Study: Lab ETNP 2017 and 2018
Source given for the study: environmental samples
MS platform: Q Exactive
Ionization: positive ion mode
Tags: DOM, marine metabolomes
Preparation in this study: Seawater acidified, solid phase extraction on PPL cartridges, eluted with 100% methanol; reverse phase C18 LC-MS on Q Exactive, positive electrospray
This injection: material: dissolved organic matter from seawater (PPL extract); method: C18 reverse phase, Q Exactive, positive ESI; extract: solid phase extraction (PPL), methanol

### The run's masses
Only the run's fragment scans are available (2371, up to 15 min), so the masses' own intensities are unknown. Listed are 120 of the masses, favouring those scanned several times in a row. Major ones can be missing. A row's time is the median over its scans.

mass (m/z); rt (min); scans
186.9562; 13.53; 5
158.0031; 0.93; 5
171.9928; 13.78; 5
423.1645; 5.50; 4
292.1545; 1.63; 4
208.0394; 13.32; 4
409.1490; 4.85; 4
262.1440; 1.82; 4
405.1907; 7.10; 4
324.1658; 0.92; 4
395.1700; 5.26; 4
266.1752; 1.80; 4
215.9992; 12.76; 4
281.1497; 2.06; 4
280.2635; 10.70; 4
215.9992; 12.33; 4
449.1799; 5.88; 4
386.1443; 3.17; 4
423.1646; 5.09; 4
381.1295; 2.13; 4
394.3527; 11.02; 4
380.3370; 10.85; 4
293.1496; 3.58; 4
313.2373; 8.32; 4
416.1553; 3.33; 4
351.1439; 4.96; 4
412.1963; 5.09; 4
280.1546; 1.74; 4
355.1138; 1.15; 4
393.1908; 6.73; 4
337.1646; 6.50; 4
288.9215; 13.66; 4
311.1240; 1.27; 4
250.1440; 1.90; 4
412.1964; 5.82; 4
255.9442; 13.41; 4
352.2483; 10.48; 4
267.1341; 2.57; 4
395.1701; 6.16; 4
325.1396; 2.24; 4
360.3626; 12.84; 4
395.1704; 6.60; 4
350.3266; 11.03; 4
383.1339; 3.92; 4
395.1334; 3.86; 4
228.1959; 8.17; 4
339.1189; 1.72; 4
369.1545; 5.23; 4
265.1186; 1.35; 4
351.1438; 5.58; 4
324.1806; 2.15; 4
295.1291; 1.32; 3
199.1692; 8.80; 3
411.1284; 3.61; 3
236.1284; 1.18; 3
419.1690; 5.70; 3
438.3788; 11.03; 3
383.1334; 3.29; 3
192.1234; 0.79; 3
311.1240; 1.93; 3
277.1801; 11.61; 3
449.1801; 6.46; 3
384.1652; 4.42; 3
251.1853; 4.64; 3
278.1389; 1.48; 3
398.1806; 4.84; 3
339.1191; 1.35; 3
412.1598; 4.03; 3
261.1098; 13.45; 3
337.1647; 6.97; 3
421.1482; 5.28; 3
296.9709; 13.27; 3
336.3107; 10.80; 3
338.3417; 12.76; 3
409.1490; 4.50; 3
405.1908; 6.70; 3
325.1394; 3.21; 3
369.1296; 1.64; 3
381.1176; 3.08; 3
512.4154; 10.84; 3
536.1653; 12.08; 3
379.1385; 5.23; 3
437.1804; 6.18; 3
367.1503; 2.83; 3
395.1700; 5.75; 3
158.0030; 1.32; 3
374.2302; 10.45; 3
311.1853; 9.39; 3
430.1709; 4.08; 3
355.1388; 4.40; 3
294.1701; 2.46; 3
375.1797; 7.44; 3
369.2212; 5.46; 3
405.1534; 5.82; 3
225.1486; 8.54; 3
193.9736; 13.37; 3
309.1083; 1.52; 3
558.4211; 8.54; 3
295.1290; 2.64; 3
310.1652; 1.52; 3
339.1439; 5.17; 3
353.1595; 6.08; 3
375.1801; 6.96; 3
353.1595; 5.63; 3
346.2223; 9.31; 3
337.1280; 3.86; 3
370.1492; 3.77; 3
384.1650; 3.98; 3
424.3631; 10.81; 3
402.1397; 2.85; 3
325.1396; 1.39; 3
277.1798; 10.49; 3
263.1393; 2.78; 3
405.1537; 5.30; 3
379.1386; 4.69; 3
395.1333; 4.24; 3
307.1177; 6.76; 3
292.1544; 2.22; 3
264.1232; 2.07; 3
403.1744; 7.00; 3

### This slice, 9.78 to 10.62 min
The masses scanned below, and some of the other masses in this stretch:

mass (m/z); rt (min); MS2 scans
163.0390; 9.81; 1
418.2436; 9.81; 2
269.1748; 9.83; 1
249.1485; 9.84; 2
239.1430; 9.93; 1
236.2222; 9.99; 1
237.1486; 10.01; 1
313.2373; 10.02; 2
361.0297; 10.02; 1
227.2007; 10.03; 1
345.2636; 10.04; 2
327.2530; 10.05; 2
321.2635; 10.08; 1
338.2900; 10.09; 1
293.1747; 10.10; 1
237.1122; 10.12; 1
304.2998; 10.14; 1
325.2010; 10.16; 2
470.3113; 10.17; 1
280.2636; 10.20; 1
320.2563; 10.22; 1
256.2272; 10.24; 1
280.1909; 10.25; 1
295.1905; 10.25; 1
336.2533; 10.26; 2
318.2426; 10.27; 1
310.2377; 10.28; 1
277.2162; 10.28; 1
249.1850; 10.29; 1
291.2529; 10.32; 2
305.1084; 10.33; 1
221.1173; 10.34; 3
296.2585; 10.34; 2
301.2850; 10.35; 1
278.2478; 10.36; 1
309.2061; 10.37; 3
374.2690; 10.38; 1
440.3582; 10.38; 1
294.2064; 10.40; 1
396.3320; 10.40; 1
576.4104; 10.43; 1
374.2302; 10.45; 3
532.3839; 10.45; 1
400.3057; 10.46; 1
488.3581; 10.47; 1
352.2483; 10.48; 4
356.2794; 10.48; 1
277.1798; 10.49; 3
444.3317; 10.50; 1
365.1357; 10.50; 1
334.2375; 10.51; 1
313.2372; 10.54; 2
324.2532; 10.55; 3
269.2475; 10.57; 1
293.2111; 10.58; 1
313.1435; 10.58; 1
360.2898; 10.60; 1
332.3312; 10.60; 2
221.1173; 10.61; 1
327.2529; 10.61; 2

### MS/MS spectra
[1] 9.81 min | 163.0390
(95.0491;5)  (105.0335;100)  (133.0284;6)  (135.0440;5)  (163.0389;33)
Composition C9H7O3+; not identified further. Estimated probability 1.00.
Peak formulas, by exact mass:
- 105.0335 = C7H5O+ (loss of C2H2O2)
- 133.0284 = C8H5O2+ (loss of CH2O)
- 135.0440 = C8H7O2+ (loss of CO)
- 163.0389 = C9H7O3+ precursor

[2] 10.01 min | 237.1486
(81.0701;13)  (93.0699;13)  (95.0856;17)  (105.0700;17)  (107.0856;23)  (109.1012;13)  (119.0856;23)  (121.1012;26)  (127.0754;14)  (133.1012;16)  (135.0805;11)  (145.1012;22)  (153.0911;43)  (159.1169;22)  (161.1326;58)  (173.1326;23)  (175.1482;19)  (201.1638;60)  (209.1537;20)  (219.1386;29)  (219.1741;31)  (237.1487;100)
Composition C14H21O3+; not identified further. Estimated probability 1.00.
Peak formulas, by exact mass:
- 81.0701 = C6H9+
- 93.0699 = C7H9+
- 95.0856 = C7H11+
- 105.0700 = C8H9+
- 107.0856 = C8H11+
- 109.1012 = C8H13+
- 119.0856 = C9H11+
- 121.1012 = C9H13+
- 127.0754 = C7H11O2+
- 133.1012 = C10H13+
- 135.0805 = C9H11O+
- 145.1012 = C11H13+ (loss of C3H8O3)
- 153.0911 = C9H13O2+ (loss of C5H8O)
- 159.1169 = C12H15+ (loss of C2H6O3)
- 161.1326 = C12H17+ (loss of C2H4O3)
- 173.1326 = C13H17+ (loss of CH2O2 + H2O)
- 175.1482 = C13H19+ (loss of CH2O3)
- 209.1537 = C13H21O2+ (loss of CO)
- 219.1386 = C14H19O2+ (loss of H2O)
- 237.1487 = C14H21O3+ precursor

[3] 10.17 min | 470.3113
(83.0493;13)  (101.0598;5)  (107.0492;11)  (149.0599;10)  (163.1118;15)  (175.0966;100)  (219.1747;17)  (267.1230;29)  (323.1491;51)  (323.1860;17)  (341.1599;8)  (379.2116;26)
Likely formula C25H40O7 ([M+NH4]+, ion C25H44NO7+). Estimated probability 0.84.
Ranked candidates for C25H40O7 [M+NH4]+:
- CCC(=O)OCC(CO)(CO)COC(=O)CCc1cc(C(C)(C)C)c(O)c(C(C)(C)C)c1 (in silico), p=20%
- other, p=80%
Peak formulas, by exact mass:
- 83.0493 = C5H7O+
- 101.0598 = C5H9O2+
- 107.0492 = C7H7O+
- 149.0599 = C9H9O2+
- 163.1118 = C11H15O+
- 175.0966 = C8H15O4+
- 219.1747 = C15H23O+
- 267.1230 = C14H19O5+
- 323.1860 = C18H27O5+
- 341.1599 = C17H25O7+

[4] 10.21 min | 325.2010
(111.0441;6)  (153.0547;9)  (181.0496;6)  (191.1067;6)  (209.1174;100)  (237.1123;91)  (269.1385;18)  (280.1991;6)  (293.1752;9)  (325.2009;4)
Likely formula C18H28O5 ([M+H]+, ion C18H29O5+). Estimated probability 0.84.
Peak formulas, by exact mass:
- 111.0441 = C6H7O2+
- 153.0547 = C8H9O3+
- 181.0496 = C9H9O4+
- 191.1067 = C12H15O2+
- 209.1174 = C12H17O3+
- 237.1123 = C13H17O4+ (loss of C5H12O)
- 269.1385 = C14H21O5+ (loss of C4H8)
- 293.1752 = C17H25O4+ (loss of CH4O)
- 325.2009 = C18H29O5+ precursor

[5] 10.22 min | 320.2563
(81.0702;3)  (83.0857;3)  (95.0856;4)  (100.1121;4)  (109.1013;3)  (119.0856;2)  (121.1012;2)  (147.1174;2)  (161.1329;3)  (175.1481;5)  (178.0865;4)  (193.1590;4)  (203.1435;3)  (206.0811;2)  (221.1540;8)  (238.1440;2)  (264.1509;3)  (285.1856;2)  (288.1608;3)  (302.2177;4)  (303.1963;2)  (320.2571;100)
Best ion formula, uncertain: C18H35NNaO2+. Another ion of the same compound would help confirm this. Estimated probability 0.82.
Peak formulas, by exact mass:
- 81.0702 = C6H9+
- 83.0857 = C6H11+
- 95.0856 = C7H11+
- 100.1121 = C6H14N+
- 109.1013 = C8H13+
- 119.0856 = C9H11+
- 121.1012 = C9H13+
- 147.1174 = C11H15+
- 161.1329 = C12H17+
- 175.1481 = C13H19+
- 193.1590 = C13H21O+
- 320.2571 = C18H35NNaO2+ precursor

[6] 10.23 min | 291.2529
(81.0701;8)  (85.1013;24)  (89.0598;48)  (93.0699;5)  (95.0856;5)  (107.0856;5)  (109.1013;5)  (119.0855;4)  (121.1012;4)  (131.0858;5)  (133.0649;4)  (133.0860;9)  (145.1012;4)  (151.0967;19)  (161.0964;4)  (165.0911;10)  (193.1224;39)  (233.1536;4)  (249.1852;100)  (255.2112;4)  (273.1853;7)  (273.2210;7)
Likely formula C16H34O4 ([M+H]+, ion C16H35O4+).

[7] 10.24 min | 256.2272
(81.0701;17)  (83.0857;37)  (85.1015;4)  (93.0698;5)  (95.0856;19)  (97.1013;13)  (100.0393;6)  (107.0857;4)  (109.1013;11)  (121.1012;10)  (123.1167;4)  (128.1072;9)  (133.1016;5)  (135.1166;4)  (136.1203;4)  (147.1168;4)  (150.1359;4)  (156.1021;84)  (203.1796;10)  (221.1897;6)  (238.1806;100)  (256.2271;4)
Composition C15H30NO2+; not identified further. Estimated probability 0.99.
Peak formulas, by exact mass:
- 81.0701 = C6H9+
- 83.0857 = C6H11+
- 85.1015 = C6H13+
- 93.0698 = C7H9+
- 95.0856 = C7H11+
- 97.1013 = C7H13+
- 107.0857 = C8H11+
- 109.1013 = C8H13+
- 121.1012 = C9H13+
- 123.1167 = C9H15+
- 133.1016 = C10H13+
- 135.1166 = C10H15+
- 156.1021 = C8H14NO2+
- 203.1796 = C15H23+ (loss of 2 H2O + NH3)
- 221.1897 = C15H25O+ (loss of H2O + NH3)
- 256.2271 = C15H30NO2+ precursor

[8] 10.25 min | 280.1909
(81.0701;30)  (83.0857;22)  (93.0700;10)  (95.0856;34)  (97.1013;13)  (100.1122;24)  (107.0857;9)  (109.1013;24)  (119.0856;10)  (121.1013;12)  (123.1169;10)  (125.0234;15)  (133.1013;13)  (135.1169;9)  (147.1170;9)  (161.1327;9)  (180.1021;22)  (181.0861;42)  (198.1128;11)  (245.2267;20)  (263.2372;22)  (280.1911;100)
Composition C16H26NO3+; not identified further. Estimated probability 0.99.
Peak formulas, by exact mass:
- 81.0701 = C6H9+
- 83.0857 = C6H11+
- 93.0700 = C7H9+
- 95.0856 = C7H11+
- 97.1013 = C7H13+
- 100.1122 = C6H14N+
- 107.0857 = C8H11+
- 109.1013 = C8H13+
- 119.0856 = C9H11+
- 121.1013 = C9H13+
- 123.1169 = C9H15+
- 125.0234 = C6H5O3+
- 133.1013 = C10H13+
- 135.1169 = C10H15+
- 147.1170 = C11H15+
- 161.1327 = C12H17+
- 180.1021 = C10H14NO2+
- 181.0861 = C10H13O3+ (loss of C6H13N)
- 198.1128 = C10H16NO3+ (loss of C6H10)
- 280.1911 = C16H26NO3+ precursor

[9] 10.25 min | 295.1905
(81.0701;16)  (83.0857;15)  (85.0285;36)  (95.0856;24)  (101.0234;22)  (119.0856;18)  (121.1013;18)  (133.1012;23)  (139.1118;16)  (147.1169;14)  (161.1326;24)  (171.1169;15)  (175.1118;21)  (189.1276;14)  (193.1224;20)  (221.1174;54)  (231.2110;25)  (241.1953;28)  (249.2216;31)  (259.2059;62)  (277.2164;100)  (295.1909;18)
Composition C17H27O4+; not identified further. Estimated probability 0.94.
Peak formulas, by exact mass:
- 81.0701 = C6H9+
- 83.0857 = C6H11+
- 85.0285 = C4H5O2+
- 95.0856 = C7H11+
- 101.0234 = C4H5O3+
- 119.0856 = C9H11+
- 121.1013 = C9H13+
- 133.1012 = C10H13+
- 139.1118 = C9H15O+
- 147.1169 = C11H15+
- 161.1326 = C12H17+
- 175.1118 = C12H15O+
- 189.1276 = C13H17O+
- 193.1224 = C12H17O2+
- 221.1174 = C13H17O3+ (loss of C4H10O)
- 295.1909 = C17H27O4+ precursor

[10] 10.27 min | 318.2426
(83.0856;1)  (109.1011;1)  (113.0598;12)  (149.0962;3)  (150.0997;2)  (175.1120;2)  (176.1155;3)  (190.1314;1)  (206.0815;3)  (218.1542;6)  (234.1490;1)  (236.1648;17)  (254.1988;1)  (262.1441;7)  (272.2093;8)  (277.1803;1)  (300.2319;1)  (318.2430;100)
Best ion formula, uncertain: C20H32NO2+. Another ion of the same compound would help confirm this. Estimated probability 0.87.
Peak formulas, by exact mass:
- 83.0856 = C6H11+
- 109.1011 = C8H13+
- 113.0598 = C6H9O2+
- 149.0962 = C10H13O+
- 175.1120 = C12H15O+
- 218.1542 = C14H20NO+
- 234.1490 = C14H20NO2+ (loss of C6H12)
- 236.1648 = C14H22NO2+ (loss of C6H10)
- 300.2319 = C20H30NO+ (loss of H2O)
- 318.2430 = C20H32NO2+ precursor

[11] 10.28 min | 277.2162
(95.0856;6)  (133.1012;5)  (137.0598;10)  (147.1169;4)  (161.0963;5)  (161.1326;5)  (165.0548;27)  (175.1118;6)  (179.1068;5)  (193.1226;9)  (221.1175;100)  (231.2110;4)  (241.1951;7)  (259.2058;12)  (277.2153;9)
Composition C18H29O2+; not identified further. Possibly formed in the source. Some main peaks are unassigned, so the spectrum may be mixed.

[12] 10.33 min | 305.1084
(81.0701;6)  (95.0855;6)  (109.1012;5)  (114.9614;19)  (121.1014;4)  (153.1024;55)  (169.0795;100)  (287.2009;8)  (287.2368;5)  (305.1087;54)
[M+H]+ of C12H21N2O3PS, probably diazinon, CCOP(=S)(OCC)Oc1cc(C)nc(C(C)C)n1. Estimated probability 0.87. Class: Carboxylic acids and derivatives.
Ranked candidates for C12H21N2O3PS [M+H]+:
- diazinon, CCOP(=S)(OCC)Oc1cc(C)nc(C(C)C)n1, p=87%
- other, p=13%
Peak formulas, by exact mass:
- 81.0701 = C6H9+
- 95.0855 = C7H11+
- 109.1012 = C8H13+
- 114.9614 = H4O3PS+
- 121.1014 = C9H13+
- 169.0795 = C8H13N2S+
- 305.1087 = C12H22N2O3PS+ precursor

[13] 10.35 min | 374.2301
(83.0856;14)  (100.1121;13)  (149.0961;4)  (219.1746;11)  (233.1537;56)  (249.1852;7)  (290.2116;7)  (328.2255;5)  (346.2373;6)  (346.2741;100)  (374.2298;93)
Composition C20H33NNaO4+; not identified further. Another ion of the same compound would help confirm this.

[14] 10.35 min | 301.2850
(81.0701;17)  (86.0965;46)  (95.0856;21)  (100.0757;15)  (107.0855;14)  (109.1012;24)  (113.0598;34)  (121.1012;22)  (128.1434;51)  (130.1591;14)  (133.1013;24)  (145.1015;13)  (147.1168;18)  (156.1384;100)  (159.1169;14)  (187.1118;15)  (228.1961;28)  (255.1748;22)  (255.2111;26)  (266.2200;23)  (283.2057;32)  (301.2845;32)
Best ion formula, uncertain: C17H37N2O2+. Another ion of the same compound would help confirm this. Estimated probability 0.75.
Peak formulas, by exact mass:
- 81.0701 = C6H9+
- 86.0965 = C5H12N+
- 95.0856 = C7H11+
- 100.0757 = C5H10NO+
- 107.0855 = C8H11+
- 109.1012 = C8H13+
- 113.0598 = C6H9O2+
- 121.1012 = C9H13+
- 128.1434 = C8H18N+
- 130.1591 = C8H20N+
- 133.1013 = C10H13+
- 145.1015 = C11H13+
- 147.1168 = C11H15+
- 156.1384 = C9H18NO+
- 159.1169 = C12H15+
- 228.1961 = C13H26NO2+ (loss of C4H11N)
- 301.2845 = C17H37N2O2+ precursor

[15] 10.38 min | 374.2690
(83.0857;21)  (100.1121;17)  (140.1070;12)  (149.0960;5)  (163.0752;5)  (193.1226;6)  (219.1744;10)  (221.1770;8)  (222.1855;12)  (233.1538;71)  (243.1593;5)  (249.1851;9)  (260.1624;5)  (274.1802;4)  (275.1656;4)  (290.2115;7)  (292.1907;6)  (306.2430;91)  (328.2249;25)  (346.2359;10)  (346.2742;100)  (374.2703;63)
Composition C23H36NO3+; not identified further. Estimated probability 0.99.
Peak formulas, by exact mass:
- 83.0857 = C6H11+
- 100.1121 = C6H14N+
- 140.1070 = C8H14NO+
- 149.0960 = C10H13O+
- 163.0752 = C10H11O2+
- 193.1226 = C12H17O2+
- 219.1744 = C15H23O+
- 222.1855 = C14H24NO+
- 233.1538 = C15H21O2+
- 249.1851 = C16H25O2+
- 274.1802 = C17H24NO2+
- 290.2115 = C18H28NO2+ (loss of C5H8O)
- 292.1907 = C17H26NO3+ (loss of C6H10)
- 306.2430 = C19H32NO2+ (loss of C4H4O)
- 346.2742 = C22H36NO2+ (loss of CO)
- 374.2703 = C23H36NO3+ precursor

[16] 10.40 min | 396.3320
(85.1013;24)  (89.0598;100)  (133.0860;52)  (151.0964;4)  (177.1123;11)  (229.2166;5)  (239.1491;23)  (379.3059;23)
[M+NH4]+ of C20H42O6; a weak lead is 2-[2-[2-[2-(2-decoxyethoxy)ethoxy]ethoxy]ethoxy]ethanol, CCCCCCCCCCOCCOCCOCCOCCOCCO or something close to it. Estimated probability 0.51.
Peak formulas, by exact mass:
- 85.1013 = C6H13+
- 89.0598 = C4H9O2+
- 133.0860 = C6H13O3+
- 151.0964 = C6H15O4+
- 177.1123 = C8H17O4+
- 239.1491 = C10H23O6+
- 379.3059 = C20H43O6+ (loss of NH3)

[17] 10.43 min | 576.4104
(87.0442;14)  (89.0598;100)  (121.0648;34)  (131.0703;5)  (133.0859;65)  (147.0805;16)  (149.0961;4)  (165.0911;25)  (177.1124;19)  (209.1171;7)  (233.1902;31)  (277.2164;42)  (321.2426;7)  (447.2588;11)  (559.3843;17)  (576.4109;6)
[M+NH4]+ of C30H54O9; best candidate, uncertain: Anapoe-X-114, CC(C)(C)CC(C)(C)c1ccc(OCCOCCOCCOCCOCCOCCOCCOCCO)cc1. Estimated probability 0.53.
Ranked candidates for C30H54O9 [M+NH4]+:
- Anapoe-X-114, CC(C)(C)CC(C)(C)c1ccc(OCCOCCOCCOCCOCCOCCOCCOCCO)cc1, p=53%
- CCCCCCCCc1ccc(OCCOCCOCCOCCOCCOCCOCCOCCO)cc1, p=11%
- other, p=36%
Peak formulas, by exact mass:
- 87.0442 = C4H7O2+
- 89.0598 = C4H9O2+
- 121.0648 = C8H9O+
- 131.0703 = C6H11O3+
- 133.0859 = C6H13O3+
- 147.0805 = C10H11O+
- 149.0961 = C10H13O+
- 165.0911 = C10H13O2+
- 177.1124 = C8H17O4+
- 209.1171 = C12H17O3+
- 233.1902 = C16H25O+
- 277.2164 = C18H29O2+
- 447.2588 = C22H39O9+
- 559.3843 = C30H55O9+ (loss of NH3)
- 576.4109 = C30H58NO9+ precursor

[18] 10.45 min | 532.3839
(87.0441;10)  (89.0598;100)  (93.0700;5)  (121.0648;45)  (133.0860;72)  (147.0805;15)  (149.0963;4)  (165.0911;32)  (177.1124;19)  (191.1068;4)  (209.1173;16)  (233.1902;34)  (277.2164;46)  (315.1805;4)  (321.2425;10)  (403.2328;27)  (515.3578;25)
[M+NH4]+ of C28H50O8, probably CC(C)(C)CC(C)(C)c1ccc(OCCOCCOCCOCCOCCOCCOCCO)cc1. Estimated probability 0.75.
Ranked candidates for C28H50O8 [M+NH4]+:
- CC(C)(C)CC(C)(C)c1ccc(OCCOCCOCCOCCOCCOCCOCCO)cc1, p=75%
- other, p=25%
Peak formulas, by exact mass:
- 87.0441 = C4H7O2+
- 93.0700 = C7H9+
- 121.0648 = C8H9O+
- 147.0805 = C10H11O+
- 149.0963 = C10H13O+
- 165.0911 = C10H13O2+
- 191.1068 = C12H15O2+
- 209.1173 = C12H17O3+
- 233.1902 = C16H25O+
- 277.2164 = C18H29O2+
- 315.1805 = C16H27O6+
- 403.2328 = C20H35O8+
- 515.3578 = C28H51O8+ (loss of NH3)

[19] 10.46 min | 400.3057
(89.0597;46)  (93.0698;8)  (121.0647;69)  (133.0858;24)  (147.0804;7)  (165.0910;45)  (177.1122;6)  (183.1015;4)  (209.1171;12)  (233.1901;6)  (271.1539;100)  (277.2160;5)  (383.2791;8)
[M+NH4]+ of C22H38O5, probably Triton X-45(n=4), CC(C)(C)CC(C)(C)c1ccc(OCCOCCOCCOCCO)cc1. Estimated probability 0.79.
Ranked candidates for C22H38O5 [M+NH4]+:
- Triton X-45(n=4), CC(C)(C)CC(C)(C)c1ccc(OCCOCCOCCOCCO)cc1, p=79%
- other, p=21%
Peak formulas, by exact mass:
- 93.0698 = C7H9+
- 121.0647 = C8H9O+
- 147.0804 = C10H11O+
- 165.0910 = C10H13O2+
- 183.1015 = C10H15O3+
- 209.1171 = C12H17O3+
- 271.1539 = C14H23O5+
- 383.2791 = C22H39O5+ (loss of NH3)

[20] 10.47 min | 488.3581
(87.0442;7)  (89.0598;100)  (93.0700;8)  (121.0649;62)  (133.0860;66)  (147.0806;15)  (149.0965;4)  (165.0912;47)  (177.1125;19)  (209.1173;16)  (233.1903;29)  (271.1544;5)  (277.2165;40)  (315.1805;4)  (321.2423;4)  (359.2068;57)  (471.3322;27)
[M+NH4]+ of C26H46O7, probably CC(C)(C)CC(C)(C)c1ccc(OCCOCCOCCOCCOCCOCCO)cc1. Estimated probability 0.78.
Ranked candidates for C26H46O7 [M+NH4]+:
- CC(C)(C)CC(C)(C)c1ccc(OCCOCCOCCOCCOCCOCCO)cc1, p=78%
- other, p=22%
Peak formulas, by exact mass:
- 87.0442 = C4H7O2+
- 93.0700 = C7H9+
- 121.0649 = C8H9O+
- 147.0806 = C10H11O+
- 149.0965 = C10H13O+
- 165.0912 = C10H13O2+
- 209.1173 = C12H17O3+
- 233.1903 = C16H25O+
- 271.1544 = C14H23O5+
- 315.1805 = C16H27O6+
- 359.2068 = C18H31O7+
- 471.3322 = C26H47O7+ (loss of NH3)

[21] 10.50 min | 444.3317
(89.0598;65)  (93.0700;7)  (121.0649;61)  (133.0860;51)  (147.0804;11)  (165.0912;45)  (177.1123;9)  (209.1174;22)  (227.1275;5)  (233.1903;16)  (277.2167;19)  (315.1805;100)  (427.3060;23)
[M+NH4]+ of C24H42O6, probably CC(C)(C)CC(C)(C)c1ccc(OCCOCCOCCOCCOCCO)cc1. Estimated probability 0.76.
Ranked candidates for C24H42O6 [M+NH4]+:
- CC(C)(C)CC(C)(C)c1ccc(OCCOCCOCCOCCOCCO)cc1, p=76%
- other, p=24%
Peak formulas, by exact mass:
- 93.0700 = C7H9+
- 121.0649 = C8H9O+
- 147.0804 = C10H11O+
- 165.0912 = C10H13O2+
- 209.1174 = C12H17O3+
- 227.1275 = C12H19O4+
- 233.1903 = C16H25O+
- 315.1805 = C16H27O6+
- 427.3060 = C24H43O6+ (loss of NH3)

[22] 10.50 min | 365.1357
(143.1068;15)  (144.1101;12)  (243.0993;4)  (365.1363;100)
Likely formula C20H22O5 ([M+Na]+, ion C20H22NaO5+). A better scan would help confirm this. Estimated probability 0.84.
Peak formulas, by exact mass:
- 143.1068 = C8H15O2+
- 243.0993 = C13H16NaO3+
- 365.1363 = C20H22NaO5+ precursor

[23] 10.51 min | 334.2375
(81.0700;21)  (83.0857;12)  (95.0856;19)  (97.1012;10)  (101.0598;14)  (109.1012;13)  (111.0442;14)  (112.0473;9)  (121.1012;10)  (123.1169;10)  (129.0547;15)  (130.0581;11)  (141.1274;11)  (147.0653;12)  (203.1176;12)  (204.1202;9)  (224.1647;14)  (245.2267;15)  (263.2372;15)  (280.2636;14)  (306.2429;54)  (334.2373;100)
Best ion formula, uncertain: C20H32NO3+. Estimated probability 0.82.
Peak formulas, by exact mass:
- 81.0700 = C6H9+
- 83.0857 = C6H11+
- 95.0856 = C7H11+
- 97.1012 = C7H13+
- 101.0598 = C5H9O2+
- 109.1012 = C8H13+
- 111.0442 = C6H7O2+
- 121.1012 = C9H13+
- 123.1169 = C9H15+
- 129.0547 = C6H9O3+
- 141.1274 = C9H17O+
- 224.1647 = C13H22NO2+
- 245.2267 = C18H29+ (loss of C2H3NO3)
- 263.2372 = C18H31O+ (loss of C2HNO2)
- 306.2429 = C19H32NO2+ (loss of CO)
- 334.2373 = C20H32NO3+ precursor

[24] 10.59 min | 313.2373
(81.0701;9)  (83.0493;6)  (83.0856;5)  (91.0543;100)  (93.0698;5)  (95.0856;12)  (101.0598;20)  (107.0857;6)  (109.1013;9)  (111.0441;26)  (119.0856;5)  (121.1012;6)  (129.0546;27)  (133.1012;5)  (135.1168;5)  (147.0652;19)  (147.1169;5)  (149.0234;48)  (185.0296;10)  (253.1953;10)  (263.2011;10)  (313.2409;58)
Fragments with one fitting formula: 147.0652 C6H11O4+, 129.0546 C6H9O3+, 121.1012 C9H13+, 111.0441 C6H7O2+, 109.1013 C8H13+, 107.0857 C8H11+, 101.0598 C5H9O2+, 95.0856 C7H11+, 91.0543 C7H7+, 83.0493 C5H7O+, 81.0701 C6H9+. Commonly read as 91.0543 (benzyl or tropylium), though other structures fit. No formula scored well. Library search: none.

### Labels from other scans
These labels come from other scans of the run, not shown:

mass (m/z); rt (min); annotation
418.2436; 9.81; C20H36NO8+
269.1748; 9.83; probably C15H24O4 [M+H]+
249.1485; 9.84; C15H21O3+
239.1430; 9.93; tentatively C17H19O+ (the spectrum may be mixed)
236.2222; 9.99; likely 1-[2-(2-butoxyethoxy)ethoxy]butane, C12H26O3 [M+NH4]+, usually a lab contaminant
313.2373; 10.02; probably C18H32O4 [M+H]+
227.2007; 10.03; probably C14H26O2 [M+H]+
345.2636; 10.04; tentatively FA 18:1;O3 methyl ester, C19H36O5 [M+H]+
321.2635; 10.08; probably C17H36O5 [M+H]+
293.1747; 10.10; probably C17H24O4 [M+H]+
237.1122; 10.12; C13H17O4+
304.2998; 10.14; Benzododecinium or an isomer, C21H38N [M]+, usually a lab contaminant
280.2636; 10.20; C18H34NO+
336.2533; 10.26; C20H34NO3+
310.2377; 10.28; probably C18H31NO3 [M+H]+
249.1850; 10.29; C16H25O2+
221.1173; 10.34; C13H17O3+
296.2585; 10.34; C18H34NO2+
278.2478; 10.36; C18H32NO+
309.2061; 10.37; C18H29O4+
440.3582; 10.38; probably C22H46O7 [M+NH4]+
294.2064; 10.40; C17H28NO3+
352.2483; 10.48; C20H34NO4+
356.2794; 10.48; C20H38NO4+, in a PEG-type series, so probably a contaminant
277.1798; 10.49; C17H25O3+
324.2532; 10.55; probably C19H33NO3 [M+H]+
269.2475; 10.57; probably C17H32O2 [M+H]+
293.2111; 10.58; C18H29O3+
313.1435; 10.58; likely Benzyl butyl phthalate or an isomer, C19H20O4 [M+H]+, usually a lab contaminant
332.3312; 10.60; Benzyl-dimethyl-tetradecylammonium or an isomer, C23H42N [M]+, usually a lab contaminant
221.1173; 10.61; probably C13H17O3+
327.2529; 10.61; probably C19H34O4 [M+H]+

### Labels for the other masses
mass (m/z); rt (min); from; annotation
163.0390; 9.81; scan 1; C9H7O3+
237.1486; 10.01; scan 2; C14H21O3+
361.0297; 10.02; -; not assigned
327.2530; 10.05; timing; probably [M+H-H2O]+ of the molecule that gives 345.2636 (tentatively FA 18:1;O3 methyl ester)
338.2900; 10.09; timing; probably [M+NH4]+ of the molecule that gives 321.2635 (C17H36O5)
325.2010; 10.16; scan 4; probably C18H28O5 [M+H]+
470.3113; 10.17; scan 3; probably C25H40O7 [M+NH4]+
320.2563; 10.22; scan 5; tentatively C18H35NNaO2+
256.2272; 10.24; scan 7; C15H30NO2+
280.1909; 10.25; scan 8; C16H26NO3+
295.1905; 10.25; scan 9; C17H27O4+
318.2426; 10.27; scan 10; tentatively C20H32NO2+
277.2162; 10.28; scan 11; probably C18H29O2+ (the spectrum may be mixed)
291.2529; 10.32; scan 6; probably C16H34O4 [M+H]+
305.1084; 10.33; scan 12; likely diazinon, C12H21N2O3PS [M+H]+
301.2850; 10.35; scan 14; tentatively C17H37N2O2+
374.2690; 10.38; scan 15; C23H36NO3+
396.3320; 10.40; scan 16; tentatively 2-[2-[2-[2-(2-decoxyethoxy)ethoxy]ethoxy]ethoxy]ethanol or an isomer, C20H42O6 [M+NH4]+, usually a lab contaminant
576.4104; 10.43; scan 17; tentatively Anapoe-X-114, C30H54O9 [M+NH4]+, usually a lab contaminant
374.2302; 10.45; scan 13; probably C20H33NNaO4+
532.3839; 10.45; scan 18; likely CC(C)(C)CC(C)(C)c1ccc(OCCOCCOCCOCCOCCOCCOCCO)cc1, C28H50O8 [M+NH4]+, usually a lab contaminant
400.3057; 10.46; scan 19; likely Triton X-45(n=4), C22H38O5 [M+NH4]+, usually a lab contaminant
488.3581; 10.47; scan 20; likely CC(C)(C)CC(C)(C)c1ccc(OCCOCCOCCOCCOCCOCCO)cc1, C26H46O7 [M+NH4]+, usually a lab contaminant
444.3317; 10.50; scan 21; likely CC(C)(C)CC(C)(C)c1ccc(OCCOCCOCCOCCOCCO)cc1, C24H42O6 [M+NH4]+, usually a lab contaminant
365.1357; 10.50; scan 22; probably C20H22O5 [M+Na]+
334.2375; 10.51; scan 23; tentatively C20H32NO3+
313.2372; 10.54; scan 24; not assigned
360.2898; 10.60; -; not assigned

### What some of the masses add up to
- At 10.04 min, 2 masses probably come from one molecule, tentatively FA 18:1;O3 methyl ester (C19H36O5): 345.2636 [M+H]+ and 327.2530 [M+H-H2O]+.
- At 10.08 min, 2 masses probably come from one molecule, C17H36O5: 321.2635 [M+H]+ and 338.2900 [M+NH4]+.